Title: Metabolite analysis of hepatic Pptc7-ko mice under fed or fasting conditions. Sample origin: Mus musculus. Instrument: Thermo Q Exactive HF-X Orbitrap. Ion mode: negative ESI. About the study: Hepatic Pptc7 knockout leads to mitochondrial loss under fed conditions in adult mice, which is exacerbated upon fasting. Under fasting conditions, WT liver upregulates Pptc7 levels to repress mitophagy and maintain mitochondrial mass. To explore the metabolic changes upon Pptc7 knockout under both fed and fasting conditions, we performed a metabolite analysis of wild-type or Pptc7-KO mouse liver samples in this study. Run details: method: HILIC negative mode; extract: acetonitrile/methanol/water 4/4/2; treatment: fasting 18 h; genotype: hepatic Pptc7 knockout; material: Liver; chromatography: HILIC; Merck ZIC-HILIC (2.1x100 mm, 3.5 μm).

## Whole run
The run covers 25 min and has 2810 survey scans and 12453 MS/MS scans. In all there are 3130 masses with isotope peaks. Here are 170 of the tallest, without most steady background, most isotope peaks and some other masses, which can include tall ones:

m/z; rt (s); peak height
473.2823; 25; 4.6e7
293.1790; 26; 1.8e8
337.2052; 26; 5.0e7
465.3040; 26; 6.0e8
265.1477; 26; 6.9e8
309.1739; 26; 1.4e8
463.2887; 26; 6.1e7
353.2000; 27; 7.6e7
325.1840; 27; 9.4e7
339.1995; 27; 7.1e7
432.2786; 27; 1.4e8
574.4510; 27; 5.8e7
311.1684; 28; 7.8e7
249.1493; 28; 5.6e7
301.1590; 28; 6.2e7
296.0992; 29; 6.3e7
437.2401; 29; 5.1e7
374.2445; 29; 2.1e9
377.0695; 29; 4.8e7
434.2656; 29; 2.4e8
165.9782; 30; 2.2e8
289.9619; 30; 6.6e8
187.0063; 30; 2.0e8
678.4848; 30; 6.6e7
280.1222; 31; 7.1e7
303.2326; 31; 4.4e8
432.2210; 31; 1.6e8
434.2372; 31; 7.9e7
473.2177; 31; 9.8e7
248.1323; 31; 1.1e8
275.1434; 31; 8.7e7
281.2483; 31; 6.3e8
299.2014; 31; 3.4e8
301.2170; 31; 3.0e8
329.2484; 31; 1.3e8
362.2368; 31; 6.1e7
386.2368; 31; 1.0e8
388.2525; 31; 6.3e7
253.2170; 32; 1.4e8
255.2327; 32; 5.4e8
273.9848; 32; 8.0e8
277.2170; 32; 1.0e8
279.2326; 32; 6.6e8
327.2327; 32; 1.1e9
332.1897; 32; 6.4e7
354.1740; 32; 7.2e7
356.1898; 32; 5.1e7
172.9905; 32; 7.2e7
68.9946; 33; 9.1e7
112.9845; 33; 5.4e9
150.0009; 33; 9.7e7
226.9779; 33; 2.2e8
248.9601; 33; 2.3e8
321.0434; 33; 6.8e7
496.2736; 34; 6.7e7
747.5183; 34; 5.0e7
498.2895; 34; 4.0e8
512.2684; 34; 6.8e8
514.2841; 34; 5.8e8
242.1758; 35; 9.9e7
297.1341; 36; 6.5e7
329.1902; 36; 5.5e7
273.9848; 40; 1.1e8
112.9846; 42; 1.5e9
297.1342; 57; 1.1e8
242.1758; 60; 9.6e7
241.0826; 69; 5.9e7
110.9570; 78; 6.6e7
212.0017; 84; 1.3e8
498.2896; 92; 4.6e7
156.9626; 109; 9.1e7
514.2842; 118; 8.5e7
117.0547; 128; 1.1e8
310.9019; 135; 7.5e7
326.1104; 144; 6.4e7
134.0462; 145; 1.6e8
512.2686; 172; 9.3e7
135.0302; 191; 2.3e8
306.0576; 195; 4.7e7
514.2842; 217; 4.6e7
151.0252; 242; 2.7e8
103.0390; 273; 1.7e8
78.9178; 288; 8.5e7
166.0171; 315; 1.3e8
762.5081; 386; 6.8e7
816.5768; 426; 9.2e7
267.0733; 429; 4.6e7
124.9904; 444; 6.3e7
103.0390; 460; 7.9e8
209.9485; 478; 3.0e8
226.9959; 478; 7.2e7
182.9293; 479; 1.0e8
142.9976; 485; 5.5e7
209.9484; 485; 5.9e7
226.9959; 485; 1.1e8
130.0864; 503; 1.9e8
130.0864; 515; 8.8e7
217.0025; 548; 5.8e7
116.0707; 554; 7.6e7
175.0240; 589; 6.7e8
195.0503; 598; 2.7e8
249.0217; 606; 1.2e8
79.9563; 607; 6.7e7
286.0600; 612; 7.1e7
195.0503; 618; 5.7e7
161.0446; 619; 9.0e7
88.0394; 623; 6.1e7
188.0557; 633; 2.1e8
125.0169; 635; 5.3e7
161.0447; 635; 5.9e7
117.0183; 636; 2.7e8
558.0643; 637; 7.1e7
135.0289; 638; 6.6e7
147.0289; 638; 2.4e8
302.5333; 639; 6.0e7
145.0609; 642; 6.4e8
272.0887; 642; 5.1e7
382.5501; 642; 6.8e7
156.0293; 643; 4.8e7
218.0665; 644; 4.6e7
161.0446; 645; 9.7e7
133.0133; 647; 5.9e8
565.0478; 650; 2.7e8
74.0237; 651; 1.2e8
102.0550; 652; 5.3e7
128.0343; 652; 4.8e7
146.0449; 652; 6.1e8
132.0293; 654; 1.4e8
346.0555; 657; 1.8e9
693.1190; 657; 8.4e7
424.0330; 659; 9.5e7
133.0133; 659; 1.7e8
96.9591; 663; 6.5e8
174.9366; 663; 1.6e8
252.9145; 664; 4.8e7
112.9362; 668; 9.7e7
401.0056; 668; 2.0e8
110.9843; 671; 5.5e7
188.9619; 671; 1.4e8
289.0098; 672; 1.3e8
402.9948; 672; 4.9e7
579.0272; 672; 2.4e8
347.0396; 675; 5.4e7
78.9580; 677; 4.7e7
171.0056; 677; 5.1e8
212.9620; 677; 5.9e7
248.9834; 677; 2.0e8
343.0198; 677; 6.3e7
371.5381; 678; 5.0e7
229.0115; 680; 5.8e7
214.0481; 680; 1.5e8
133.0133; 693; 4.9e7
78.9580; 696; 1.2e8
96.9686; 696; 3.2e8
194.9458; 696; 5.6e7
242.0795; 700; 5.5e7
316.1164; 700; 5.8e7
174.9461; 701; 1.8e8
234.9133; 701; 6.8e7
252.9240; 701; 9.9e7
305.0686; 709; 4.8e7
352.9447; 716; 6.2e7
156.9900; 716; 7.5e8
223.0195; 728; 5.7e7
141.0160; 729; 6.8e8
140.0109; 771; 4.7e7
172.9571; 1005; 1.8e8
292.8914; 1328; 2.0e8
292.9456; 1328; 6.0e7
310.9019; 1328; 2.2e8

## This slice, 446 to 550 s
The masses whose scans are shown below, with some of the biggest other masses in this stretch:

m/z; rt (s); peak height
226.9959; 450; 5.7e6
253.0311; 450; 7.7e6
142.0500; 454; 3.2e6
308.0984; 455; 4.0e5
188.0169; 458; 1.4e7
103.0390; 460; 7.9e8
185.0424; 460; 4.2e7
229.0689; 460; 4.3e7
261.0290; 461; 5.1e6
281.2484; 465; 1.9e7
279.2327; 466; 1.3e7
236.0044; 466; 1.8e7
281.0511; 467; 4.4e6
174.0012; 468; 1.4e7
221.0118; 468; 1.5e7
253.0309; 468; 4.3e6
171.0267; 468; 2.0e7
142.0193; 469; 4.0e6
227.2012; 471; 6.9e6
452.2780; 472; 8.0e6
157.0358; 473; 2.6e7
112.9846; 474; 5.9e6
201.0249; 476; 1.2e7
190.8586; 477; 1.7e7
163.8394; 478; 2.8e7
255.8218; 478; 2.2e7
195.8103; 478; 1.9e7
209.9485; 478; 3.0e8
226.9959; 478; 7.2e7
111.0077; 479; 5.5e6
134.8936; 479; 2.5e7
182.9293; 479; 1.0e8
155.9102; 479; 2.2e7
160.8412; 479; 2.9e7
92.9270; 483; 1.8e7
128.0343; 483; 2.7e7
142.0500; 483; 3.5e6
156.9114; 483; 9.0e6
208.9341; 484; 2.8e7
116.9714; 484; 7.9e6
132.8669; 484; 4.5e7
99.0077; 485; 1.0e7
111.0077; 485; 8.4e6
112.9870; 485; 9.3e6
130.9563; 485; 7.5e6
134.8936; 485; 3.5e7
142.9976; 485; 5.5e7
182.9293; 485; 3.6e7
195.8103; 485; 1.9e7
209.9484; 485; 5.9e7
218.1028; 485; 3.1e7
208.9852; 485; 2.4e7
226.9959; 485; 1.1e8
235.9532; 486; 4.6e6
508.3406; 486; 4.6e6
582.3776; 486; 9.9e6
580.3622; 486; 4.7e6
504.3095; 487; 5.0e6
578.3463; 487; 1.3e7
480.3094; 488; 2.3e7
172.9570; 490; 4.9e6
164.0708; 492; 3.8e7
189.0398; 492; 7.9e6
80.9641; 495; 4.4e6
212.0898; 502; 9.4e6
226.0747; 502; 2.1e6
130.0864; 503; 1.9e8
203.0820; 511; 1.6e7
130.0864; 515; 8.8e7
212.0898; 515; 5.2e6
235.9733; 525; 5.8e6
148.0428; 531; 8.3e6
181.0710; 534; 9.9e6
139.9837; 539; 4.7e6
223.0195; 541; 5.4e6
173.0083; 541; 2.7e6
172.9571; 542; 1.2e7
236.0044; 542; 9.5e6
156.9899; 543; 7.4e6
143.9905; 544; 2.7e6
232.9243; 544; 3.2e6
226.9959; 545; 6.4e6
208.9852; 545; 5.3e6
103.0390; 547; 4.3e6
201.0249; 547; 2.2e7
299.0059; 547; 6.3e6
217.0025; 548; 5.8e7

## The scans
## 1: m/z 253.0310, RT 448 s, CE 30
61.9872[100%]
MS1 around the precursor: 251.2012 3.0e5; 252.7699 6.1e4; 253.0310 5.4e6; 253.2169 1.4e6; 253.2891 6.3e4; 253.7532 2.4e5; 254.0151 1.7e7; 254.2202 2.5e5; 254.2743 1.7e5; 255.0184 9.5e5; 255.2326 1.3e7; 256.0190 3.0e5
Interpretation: Reads as inorganic or metal-containing ion. This scan alone may not settle the call.

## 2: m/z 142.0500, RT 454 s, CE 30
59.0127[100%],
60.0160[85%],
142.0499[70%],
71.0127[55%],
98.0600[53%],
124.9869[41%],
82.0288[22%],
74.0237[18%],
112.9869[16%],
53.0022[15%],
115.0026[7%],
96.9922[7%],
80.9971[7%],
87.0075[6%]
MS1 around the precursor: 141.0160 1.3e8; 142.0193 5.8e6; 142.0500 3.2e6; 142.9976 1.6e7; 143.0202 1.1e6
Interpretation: Precursor loses CO2 to 98.0600. The spectrum may be mixed.

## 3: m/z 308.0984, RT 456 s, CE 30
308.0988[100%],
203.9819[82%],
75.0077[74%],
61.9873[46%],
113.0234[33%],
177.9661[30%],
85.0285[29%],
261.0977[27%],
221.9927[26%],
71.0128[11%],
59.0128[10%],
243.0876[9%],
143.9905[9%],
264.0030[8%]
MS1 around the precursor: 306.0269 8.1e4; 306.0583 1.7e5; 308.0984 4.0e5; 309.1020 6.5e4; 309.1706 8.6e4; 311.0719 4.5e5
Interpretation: Unassigned.

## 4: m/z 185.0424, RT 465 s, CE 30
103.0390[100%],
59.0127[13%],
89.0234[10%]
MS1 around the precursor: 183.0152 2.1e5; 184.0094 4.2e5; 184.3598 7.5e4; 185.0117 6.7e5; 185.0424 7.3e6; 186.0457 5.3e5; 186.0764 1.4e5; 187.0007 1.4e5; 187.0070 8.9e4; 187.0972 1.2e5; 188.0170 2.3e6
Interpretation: Unassigned.

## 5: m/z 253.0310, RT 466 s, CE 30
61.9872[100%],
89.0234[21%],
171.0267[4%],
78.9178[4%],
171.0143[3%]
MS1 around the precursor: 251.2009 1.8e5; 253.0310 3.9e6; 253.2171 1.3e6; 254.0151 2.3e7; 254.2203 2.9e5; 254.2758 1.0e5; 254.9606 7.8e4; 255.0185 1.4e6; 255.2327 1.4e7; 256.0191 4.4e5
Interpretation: Reads as inorganic or metal-containing ion.

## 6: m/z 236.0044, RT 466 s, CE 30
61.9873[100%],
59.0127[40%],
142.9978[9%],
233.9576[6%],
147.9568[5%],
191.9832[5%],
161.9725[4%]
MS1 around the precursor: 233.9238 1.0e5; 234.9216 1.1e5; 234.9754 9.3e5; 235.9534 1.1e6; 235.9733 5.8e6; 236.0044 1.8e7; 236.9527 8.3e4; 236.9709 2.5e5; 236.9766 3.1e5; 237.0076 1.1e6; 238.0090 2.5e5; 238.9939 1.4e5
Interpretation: Candidate ion formulas, none certain: C6H6NO9-, score 0.81; C7H10NO4S2-, score 0.18. Assuming C6H6NO9-: peaks explained: 142.9978 C5H3O5-, 59.0127 C2H3O2-.

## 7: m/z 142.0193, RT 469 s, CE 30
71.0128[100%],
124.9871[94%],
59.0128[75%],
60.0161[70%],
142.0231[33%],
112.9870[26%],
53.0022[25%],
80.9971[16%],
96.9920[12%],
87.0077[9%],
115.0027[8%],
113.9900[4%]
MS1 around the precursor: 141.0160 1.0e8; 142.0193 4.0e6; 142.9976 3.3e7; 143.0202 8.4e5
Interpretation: Unknown.

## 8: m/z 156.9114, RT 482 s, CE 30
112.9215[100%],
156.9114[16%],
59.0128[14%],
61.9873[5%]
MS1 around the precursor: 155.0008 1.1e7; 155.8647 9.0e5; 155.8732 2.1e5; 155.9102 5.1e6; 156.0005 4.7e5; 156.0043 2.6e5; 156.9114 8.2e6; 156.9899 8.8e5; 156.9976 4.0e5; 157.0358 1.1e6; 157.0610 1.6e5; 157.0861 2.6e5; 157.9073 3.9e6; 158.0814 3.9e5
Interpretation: Precursor loses CO2 to 112.9215.

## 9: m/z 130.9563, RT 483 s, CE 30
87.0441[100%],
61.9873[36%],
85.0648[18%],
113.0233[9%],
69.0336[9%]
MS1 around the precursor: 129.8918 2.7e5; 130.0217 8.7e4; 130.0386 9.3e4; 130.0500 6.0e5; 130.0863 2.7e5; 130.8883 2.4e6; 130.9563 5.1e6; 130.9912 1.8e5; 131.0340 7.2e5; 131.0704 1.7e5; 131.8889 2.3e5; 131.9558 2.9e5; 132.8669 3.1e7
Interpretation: Unknown.

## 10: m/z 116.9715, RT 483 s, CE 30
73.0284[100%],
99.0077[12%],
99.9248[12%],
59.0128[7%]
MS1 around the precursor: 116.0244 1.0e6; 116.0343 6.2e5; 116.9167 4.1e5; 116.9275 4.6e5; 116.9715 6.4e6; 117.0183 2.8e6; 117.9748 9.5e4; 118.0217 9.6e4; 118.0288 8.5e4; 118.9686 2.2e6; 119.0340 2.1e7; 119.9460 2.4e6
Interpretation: Unassigned.

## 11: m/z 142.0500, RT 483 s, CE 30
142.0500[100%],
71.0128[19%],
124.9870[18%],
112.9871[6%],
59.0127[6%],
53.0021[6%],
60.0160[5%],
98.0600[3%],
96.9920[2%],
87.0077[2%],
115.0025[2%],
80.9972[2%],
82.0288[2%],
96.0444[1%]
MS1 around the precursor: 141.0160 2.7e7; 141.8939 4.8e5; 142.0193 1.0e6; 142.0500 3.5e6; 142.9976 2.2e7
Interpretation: Ion formula probably C6H8NO3-.
Peak assignments:
142.0500: precursor
98.0600: C5H8NO- (loss of CO2)
96.9920: C4HO3- (loss of C2H7N)
96.0444: C5H6NO- (loss of CH2O2)
87.0077: C3H3O3- (loss of C3H5N)
82.0288: C4H4NO- (loss of C2H4O2)
80.9972: C4HO2- (loss of C2H7NO)
71.0128: C3H3O2- (loss of C3H5NO)
59.0127: C2H3O2- (loss of C4H5NO)
53.0021: C3HO- (loss of C3H7NO2)

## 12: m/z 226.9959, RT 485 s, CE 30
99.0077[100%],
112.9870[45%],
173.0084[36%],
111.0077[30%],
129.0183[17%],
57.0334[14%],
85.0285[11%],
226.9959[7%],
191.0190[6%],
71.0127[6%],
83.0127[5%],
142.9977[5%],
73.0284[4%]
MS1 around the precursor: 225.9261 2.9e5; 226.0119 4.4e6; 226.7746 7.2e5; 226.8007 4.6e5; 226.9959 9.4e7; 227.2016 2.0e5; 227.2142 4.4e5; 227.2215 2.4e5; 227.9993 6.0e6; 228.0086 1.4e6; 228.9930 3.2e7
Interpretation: C6H8ClO7-; most likely C6H9ClO7 as [M-H]-. No structure assigned.
Peak assignments:
226.9959: precursor
191.0190: C6H7O7- (loss of HCl)
173.0084: C6H5O6-
142.9977: C5H3O5-
129.0183: C5H5O4- (loss of CH3ClO3)
112.9870: C4HO4-
111.0077: C5H3O3-
99.0077: C4H3O3-
85.0285: C4H5O2-
83.0127: C4H3O2-
71.0127: C3H3O2-
57.0334: C3H5O-
Possible structures (probability):
0.08 O=C1OC(C(O)CO)C2(O)OC12O as [M+Cl]-
0.07 5-[(1S)-1,2-dihydroxyethyl]-4-hydroperoxyoxolane-2,3-dione, O=C1OC(C(O)CO)C(OO)C1=O as [M+Cl]-
0.06 5-[(1S)-1,2-dihydroxyethyl]-3,3-dihydroxyoxolane-2,4-dione, O=C1OC(C(O)CO)C(=O)C1(O)O as [M+Cl]-
0.04 O=C(O)C(O)C(O)C(Cl)C(O)C(=O)O as [M-H]- (in silico)
0.75 not listed

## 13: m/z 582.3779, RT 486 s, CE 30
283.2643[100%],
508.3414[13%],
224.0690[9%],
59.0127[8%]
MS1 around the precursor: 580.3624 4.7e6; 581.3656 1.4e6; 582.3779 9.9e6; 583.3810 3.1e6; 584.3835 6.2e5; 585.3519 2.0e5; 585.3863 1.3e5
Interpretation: Ion formula probably C28H57NO9P-. The call may need more than this one scan.

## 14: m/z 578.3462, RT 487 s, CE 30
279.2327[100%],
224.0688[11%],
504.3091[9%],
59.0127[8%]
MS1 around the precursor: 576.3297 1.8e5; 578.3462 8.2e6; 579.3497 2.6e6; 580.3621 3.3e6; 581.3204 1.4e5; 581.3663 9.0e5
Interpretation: A weak lead: LPC 18:2, C26H50NO7P, [M+CH3COO]-.
Peak assignments:
224.0688: C7H15NO5P-
59.0127: C2H3O2-

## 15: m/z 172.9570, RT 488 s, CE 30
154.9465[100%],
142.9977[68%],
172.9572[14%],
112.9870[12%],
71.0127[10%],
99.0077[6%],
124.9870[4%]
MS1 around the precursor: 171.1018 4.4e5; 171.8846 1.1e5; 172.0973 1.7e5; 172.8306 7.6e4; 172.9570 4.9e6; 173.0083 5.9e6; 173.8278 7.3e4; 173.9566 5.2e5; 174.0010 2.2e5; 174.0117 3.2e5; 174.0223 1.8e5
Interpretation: Reads as inorganic or metal-containing ion. The spectrum may be mixed.

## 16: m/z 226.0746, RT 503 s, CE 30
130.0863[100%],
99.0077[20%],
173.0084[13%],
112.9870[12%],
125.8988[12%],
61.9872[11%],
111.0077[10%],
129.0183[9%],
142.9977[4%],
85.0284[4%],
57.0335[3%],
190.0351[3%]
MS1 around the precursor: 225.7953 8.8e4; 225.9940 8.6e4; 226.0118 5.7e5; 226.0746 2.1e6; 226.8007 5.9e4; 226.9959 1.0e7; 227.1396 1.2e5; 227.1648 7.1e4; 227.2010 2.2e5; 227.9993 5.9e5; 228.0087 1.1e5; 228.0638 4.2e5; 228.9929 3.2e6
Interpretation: Candidate ion formulas, none certain: C7H16NO5S-, score 0.60. Assuming C7H16NO5S-: fragments: 130.0863 C6H12NO2-, 129.0183 C5H5O4-, 112.9870 C4HO4-, 111.0077 C5H3O3-, 99.0077 C4H3O3-, 85.0284 C4H5O2-.

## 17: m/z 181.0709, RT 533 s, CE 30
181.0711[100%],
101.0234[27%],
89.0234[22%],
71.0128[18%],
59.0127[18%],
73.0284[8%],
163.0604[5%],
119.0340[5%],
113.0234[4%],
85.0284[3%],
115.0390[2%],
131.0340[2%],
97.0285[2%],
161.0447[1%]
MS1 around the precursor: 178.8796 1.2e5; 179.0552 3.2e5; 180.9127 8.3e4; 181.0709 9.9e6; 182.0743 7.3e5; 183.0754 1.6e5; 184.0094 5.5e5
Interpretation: Tentative: Mannitol (C6H14O6, [M-H]-), OCC(O)C(O)C(O)C(O)CO, or a close isomer.
Peak assignments:
181.0711: precursor
163.0604: C6H11O5- (loss of H2O)
131.0340: C5H7O4-
119.0340: C4H7O4- (loss of C2H6O2)
115.0390: C5H7O3-
113.0234: C5H5O3-
101.0234: C4H5O3-
97.0285: C5H5O2-
89.0234: C3H5O3- (loss of C3H8O3)
85.0284: C4H5O2-
73.0284: C3H5O2-
71.0128: C3H3O2-
59.0127: C2H3O2-

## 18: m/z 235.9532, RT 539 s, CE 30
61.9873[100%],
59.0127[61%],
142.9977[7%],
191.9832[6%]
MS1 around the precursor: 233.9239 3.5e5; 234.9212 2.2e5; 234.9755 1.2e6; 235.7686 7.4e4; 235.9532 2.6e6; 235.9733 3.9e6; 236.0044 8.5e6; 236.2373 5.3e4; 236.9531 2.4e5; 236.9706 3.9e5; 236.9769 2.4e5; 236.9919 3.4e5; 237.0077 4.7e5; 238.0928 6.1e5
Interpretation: Reads as inorganic or metal-containing ion. This scan alone may not settle the call. The spectrum may be mixed.

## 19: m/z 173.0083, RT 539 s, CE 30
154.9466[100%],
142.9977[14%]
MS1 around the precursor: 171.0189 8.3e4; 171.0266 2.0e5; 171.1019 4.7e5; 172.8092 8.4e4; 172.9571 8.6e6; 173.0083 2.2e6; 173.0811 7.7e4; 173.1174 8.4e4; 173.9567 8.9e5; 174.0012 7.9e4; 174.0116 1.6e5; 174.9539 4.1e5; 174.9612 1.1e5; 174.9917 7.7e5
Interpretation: Composition C6H5O6-; not identified further. This scan alone may not settle the call. Much of the strong signal is not assigned to this ion. The spectrum may be mixed.

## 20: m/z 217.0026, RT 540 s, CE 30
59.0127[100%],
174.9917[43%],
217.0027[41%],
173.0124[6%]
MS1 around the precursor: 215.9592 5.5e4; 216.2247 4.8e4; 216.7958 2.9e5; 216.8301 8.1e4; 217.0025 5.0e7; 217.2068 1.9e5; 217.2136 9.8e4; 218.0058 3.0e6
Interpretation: Precursor loses C2H2O to 174.9917. Candidate ion formulas, none certain: C4H11O6P2-, score 0.18.

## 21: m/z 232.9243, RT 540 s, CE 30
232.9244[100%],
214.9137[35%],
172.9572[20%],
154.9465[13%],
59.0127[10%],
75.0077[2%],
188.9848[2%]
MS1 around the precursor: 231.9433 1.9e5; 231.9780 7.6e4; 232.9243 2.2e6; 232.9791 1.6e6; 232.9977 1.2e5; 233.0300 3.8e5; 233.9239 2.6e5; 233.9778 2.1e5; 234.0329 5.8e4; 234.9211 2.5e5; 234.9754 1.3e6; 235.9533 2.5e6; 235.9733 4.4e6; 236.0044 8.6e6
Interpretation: Reads as inorganic or metal-containing ion.

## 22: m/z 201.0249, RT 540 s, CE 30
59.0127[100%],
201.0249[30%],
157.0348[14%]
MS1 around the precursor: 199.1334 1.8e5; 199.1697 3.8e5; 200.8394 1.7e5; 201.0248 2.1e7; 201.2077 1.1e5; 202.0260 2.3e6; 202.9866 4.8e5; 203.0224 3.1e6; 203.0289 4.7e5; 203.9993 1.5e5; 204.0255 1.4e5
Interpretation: Precursor loses CO2 to 157.0348.

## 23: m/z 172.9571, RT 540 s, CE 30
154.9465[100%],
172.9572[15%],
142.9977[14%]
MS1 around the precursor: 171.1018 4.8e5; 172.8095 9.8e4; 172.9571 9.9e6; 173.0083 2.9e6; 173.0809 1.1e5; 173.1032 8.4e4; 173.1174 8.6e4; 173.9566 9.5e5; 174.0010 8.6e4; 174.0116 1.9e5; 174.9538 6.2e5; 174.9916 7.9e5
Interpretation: Reads as inorganic or metal-containing ion.

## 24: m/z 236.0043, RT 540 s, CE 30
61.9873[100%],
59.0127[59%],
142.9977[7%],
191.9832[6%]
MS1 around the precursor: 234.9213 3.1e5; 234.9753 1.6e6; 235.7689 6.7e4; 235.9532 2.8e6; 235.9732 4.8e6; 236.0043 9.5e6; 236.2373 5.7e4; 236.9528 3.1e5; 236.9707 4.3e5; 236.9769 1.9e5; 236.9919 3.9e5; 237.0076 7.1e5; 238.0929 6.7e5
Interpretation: Candidate ion formulas, none certain: C6H6NO9-, score 0.76; C7H10NO4S2-, score 0.23. Assuming C6H6NO9-: peaks explained: 142.9977 C5H3O5-, 59.0127 C2H3O2-.

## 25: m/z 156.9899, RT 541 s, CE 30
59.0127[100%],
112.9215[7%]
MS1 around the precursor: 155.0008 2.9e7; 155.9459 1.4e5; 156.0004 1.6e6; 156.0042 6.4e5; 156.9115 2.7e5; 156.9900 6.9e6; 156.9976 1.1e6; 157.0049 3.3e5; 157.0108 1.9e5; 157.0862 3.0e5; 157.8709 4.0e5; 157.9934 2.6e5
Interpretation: Precursor loses H3PO4 to 59.0127.

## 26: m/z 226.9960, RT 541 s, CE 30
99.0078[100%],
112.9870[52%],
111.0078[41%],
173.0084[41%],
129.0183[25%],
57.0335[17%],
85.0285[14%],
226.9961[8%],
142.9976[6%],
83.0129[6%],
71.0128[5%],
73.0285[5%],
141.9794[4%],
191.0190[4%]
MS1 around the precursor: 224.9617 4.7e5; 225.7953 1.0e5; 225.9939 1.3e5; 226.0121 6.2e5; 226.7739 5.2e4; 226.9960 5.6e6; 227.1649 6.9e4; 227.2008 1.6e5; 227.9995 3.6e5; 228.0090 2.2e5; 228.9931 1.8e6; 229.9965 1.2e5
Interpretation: C6H8ClO7-; most likely C6H9ClO7 as [M-H]-. No structure assigned.
Peak assignments:
226.9961: precursor
191.0190: C6H7O7- (loss of HCl)
173.0084: C6H5O6-
142.9976: C5H3O5-
129.0183: C5H5O4- (loss of CH3ClO3)
112.9870: C4HO4-
111.0078: C5H3O3-
99.0078: C4H3O3-
85.0285: C4H5O2-
83.0129: C4H3O2-
73.0285: C3H5O2-
71.0128: C3H3O2-
57.0335: C3H5O-
Possible structures (probability):
0.08 O=C1OC(C(O)CO)C2(O)OC12O as [M+Cl]-
0.07 5-[(1S)-1,2-dihydroxyethyl]-4-hydroperoxyoxolane-2,3-dione, O=C1OC(C(O)CO)C(OO)C1=O as [M+Cl]-
0.06 5-[(1S)-1,2-dihydroxyethyl]-3,3-dihydroxyoxolane-2,4-dione, O=C1OC(C(O)CO)C(=O)C1(O)O as [M+Cl]-
0.04 O=C(O)C(O)C(O)C(Cl)C(O)C(=O)O as [M-H]- (in silico)
0.75 not listed

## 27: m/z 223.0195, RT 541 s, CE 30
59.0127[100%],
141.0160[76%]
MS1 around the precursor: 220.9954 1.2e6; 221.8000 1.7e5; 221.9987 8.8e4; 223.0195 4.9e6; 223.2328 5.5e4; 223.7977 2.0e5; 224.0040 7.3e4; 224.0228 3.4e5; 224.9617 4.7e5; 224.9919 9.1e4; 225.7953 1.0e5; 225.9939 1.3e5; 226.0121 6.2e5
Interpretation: Likely salt cluster ion: C6H9O6Na2-.

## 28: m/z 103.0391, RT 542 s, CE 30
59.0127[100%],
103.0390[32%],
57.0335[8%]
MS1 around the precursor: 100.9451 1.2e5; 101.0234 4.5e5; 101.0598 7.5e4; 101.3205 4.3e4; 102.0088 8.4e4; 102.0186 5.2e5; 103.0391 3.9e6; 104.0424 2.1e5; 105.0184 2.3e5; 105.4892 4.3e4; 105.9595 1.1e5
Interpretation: Unknown.

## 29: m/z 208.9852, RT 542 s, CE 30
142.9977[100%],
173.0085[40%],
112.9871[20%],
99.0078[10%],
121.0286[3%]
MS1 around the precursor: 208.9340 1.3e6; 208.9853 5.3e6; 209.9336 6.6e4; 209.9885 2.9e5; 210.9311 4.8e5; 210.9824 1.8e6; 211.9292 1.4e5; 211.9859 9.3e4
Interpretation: Likely Dehydroascorbic acid, O=C1OC(C(O)CO)C(=O)C1=O (C6H6O6, [M+Cl]-).
Peak assignments:
173.0085: C6H5O6- (loss of HCl)
142.9977: C5H3O5- (piece *C(O)C1OC(=O)C(=O)C1=O)
112.9871: C4HO4- (piece *C1OC(=O)C(=O)C1=O)
99.0078: C4H3O3-
Possible structures for C6H6O6 [M+Cl]- (probability):
0.80 Dehydroascorbic acid, O=C1OC(C(O)CO)C(=O)C1=O
0.20 not listed

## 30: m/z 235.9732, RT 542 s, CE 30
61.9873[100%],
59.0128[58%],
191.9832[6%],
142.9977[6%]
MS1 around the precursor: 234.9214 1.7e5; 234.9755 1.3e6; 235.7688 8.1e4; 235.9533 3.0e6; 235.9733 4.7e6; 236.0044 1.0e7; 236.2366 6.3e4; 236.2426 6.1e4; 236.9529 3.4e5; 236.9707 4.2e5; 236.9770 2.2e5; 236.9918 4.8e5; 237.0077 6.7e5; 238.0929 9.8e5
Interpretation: Likely salt cluster ion: C4H8NO6PK-. The spectrum may be mixed.

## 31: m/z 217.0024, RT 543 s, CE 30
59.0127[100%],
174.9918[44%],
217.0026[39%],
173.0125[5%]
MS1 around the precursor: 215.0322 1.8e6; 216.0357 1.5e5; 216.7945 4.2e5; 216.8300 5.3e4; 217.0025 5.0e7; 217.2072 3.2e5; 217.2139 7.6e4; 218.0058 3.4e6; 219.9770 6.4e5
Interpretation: Precursor loses C2H2O to 174.9918. Candidate ion formulas, none certain: C4H11O6P2-, score 0.18.

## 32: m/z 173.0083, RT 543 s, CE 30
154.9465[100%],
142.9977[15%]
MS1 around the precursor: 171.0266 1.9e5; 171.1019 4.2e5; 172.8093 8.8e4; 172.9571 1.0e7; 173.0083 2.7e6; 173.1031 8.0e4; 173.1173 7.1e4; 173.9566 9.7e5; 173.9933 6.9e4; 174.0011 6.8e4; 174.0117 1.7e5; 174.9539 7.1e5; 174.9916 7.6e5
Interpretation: Composition C6H5O6-; not identified further. This scan alone may not settle the call. Much of the strong signal is not assigned to this ion. The spectrum may be mixed.

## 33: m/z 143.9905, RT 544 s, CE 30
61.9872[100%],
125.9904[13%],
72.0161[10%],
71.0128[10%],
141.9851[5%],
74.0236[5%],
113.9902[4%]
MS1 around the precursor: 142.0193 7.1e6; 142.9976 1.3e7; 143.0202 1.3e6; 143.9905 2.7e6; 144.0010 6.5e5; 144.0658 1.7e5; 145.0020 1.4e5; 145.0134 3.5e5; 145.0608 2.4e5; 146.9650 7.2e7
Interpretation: No confident match or formula.

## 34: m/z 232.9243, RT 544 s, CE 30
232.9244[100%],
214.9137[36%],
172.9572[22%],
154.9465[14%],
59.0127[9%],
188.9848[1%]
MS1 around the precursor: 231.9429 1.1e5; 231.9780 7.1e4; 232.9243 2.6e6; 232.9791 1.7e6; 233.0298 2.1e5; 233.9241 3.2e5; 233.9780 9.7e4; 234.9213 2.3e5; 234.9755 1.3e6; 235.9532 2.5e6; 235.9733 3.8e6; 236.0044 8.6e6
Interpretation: Reads as inorganic or metal-containing ion.

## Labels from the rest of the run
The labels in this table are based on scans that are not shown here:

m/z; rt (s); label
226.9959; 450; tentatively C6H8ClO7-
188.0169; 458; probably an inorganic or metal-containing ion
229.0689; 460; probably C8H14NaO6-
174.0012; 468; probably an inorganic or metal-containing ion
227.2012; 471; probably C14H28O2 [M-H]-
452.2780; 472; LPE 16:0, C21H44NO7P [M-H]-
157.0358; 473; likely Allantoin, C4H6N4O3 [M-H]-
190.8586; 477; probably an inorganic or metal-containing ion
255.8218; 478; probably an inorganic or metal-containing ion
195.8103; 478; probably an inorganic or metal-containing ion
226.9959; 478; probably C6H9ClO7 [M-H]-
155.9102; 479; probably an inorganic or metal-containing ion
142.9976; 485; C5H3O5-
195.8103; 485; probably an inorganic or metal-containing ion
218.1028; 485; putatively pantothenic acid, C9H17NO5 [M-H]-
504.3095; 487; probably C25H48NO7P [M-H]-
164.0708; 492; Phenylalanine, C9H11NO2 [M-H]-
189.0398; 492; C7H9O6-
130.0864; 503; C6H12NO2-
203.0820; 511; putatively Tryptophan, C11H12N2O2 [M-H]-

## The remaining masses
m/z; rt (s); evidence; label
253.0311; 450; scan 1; probably an inorganic or metal-containing ion
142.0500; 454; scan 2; unknown
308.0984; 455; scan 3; unknown
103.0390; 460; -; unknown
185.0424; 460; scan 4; unknown
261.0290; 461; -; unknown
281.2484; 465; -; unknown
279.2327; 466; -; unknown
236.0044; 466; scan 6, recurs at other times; unknown (perhaps background, or a peak's tail)
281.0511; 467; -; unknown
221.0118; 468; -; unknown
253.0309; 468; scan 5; probably an inorganic or metal-containing ion
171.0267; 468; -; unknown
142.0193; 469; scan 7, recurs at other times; unknown (perhaps background, or a peak's tail)
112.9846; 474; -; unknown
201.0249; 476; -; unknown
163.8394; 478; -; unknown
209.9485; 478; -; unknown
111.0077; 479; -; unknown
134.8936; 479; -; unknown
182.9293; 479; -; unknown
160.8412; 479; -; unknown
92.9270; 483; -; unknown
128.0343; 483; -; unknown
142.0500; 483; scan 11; tentatively C6H8NO3-
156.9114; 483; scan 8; unknown
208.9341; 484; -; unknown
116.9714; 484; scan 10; unknown
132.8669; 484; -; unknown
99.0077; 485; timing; probably an in-source fragment of the molecule that gives 226.9959 (C6H9ClO7)
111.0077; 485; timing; probably an in-source fragment of the molecule that gives 226.9959 (C6H9ClO7)
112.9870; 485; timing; probably an in-source fragment of the molecule that gives 226.9959 (C6H9ClO7)
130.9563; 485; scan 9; unknown
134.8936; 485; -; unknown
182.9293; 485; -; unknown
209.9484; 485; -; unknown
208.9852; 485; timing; probably [M-H-H2O]- of the molecule that gives 226.9959 (C6H9ClO7)
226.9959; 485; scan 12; probably C6H9ClO7 [M-H]-
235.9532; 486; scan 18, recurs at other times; probably an inorganic or metal-containing ion (perhaps background, or a peak's tail)
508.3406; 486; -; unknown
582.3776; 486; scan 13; tentatively C28H57NO9P-
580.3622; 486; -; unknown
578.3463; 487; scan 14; tentatively LPC 18:2, C26H50NO7P [M+CH3COO]-
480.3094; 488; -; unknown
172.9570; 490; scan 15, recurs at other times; probably an inorganic or metal-containing ion (perhaps background, or a peak's tail)
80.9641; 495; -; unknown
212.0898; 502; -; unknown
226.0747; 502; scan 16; unknown
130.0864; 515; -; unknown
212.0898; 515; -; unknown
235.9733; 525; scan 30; probably a salt cluster ion
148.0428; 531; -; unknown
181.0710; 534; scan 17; tentatively Mannitol or an isomer, C6H14O6 [M-H]-
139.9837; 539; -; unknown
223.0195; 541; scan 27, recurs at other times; probably a salt cluster ion (perhaps background, or a peak's tail)
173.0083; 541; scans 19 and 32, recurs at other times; probably C6H5O6- (the spectrum may be mixed) (perhaps background, or a peak's tail)
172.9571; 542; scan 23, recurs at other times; probably an inorganic or metal-containing ion (perhaps background, or a peak's tail)
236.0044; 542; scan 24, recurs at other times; unknown (perhaps background, or a peak's tail)
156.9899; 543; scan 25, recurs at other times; unknown (perhaps background, or a peak's tail)
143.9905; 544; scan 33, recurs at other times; unknown (perhaps background, or a peak's tail)
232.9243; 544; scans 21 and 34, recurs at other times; probably an inorganic or metal-containing ion (perhaps background, or a peak's tail)
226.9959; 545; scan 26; probably C6H9ClO7 [M-H]-
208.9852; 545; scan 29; likely Dehydroascorbic acid, C6H6O6 [M+Cl]-
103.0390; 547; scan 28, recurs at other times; unknown (perhaps background, or a peak's tail)
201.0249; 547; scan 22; unknown
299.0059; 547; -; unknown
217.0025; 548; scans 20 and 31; unknown

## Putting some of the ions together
- At 485 s, 5 masses probably come from one molecule, C6H9ClO7: 226.9959 [M-H]-, 208.9852 [M-H-H2O]-, 99.0077 fragment, 111.0077 fragment and 112.9870 fragment.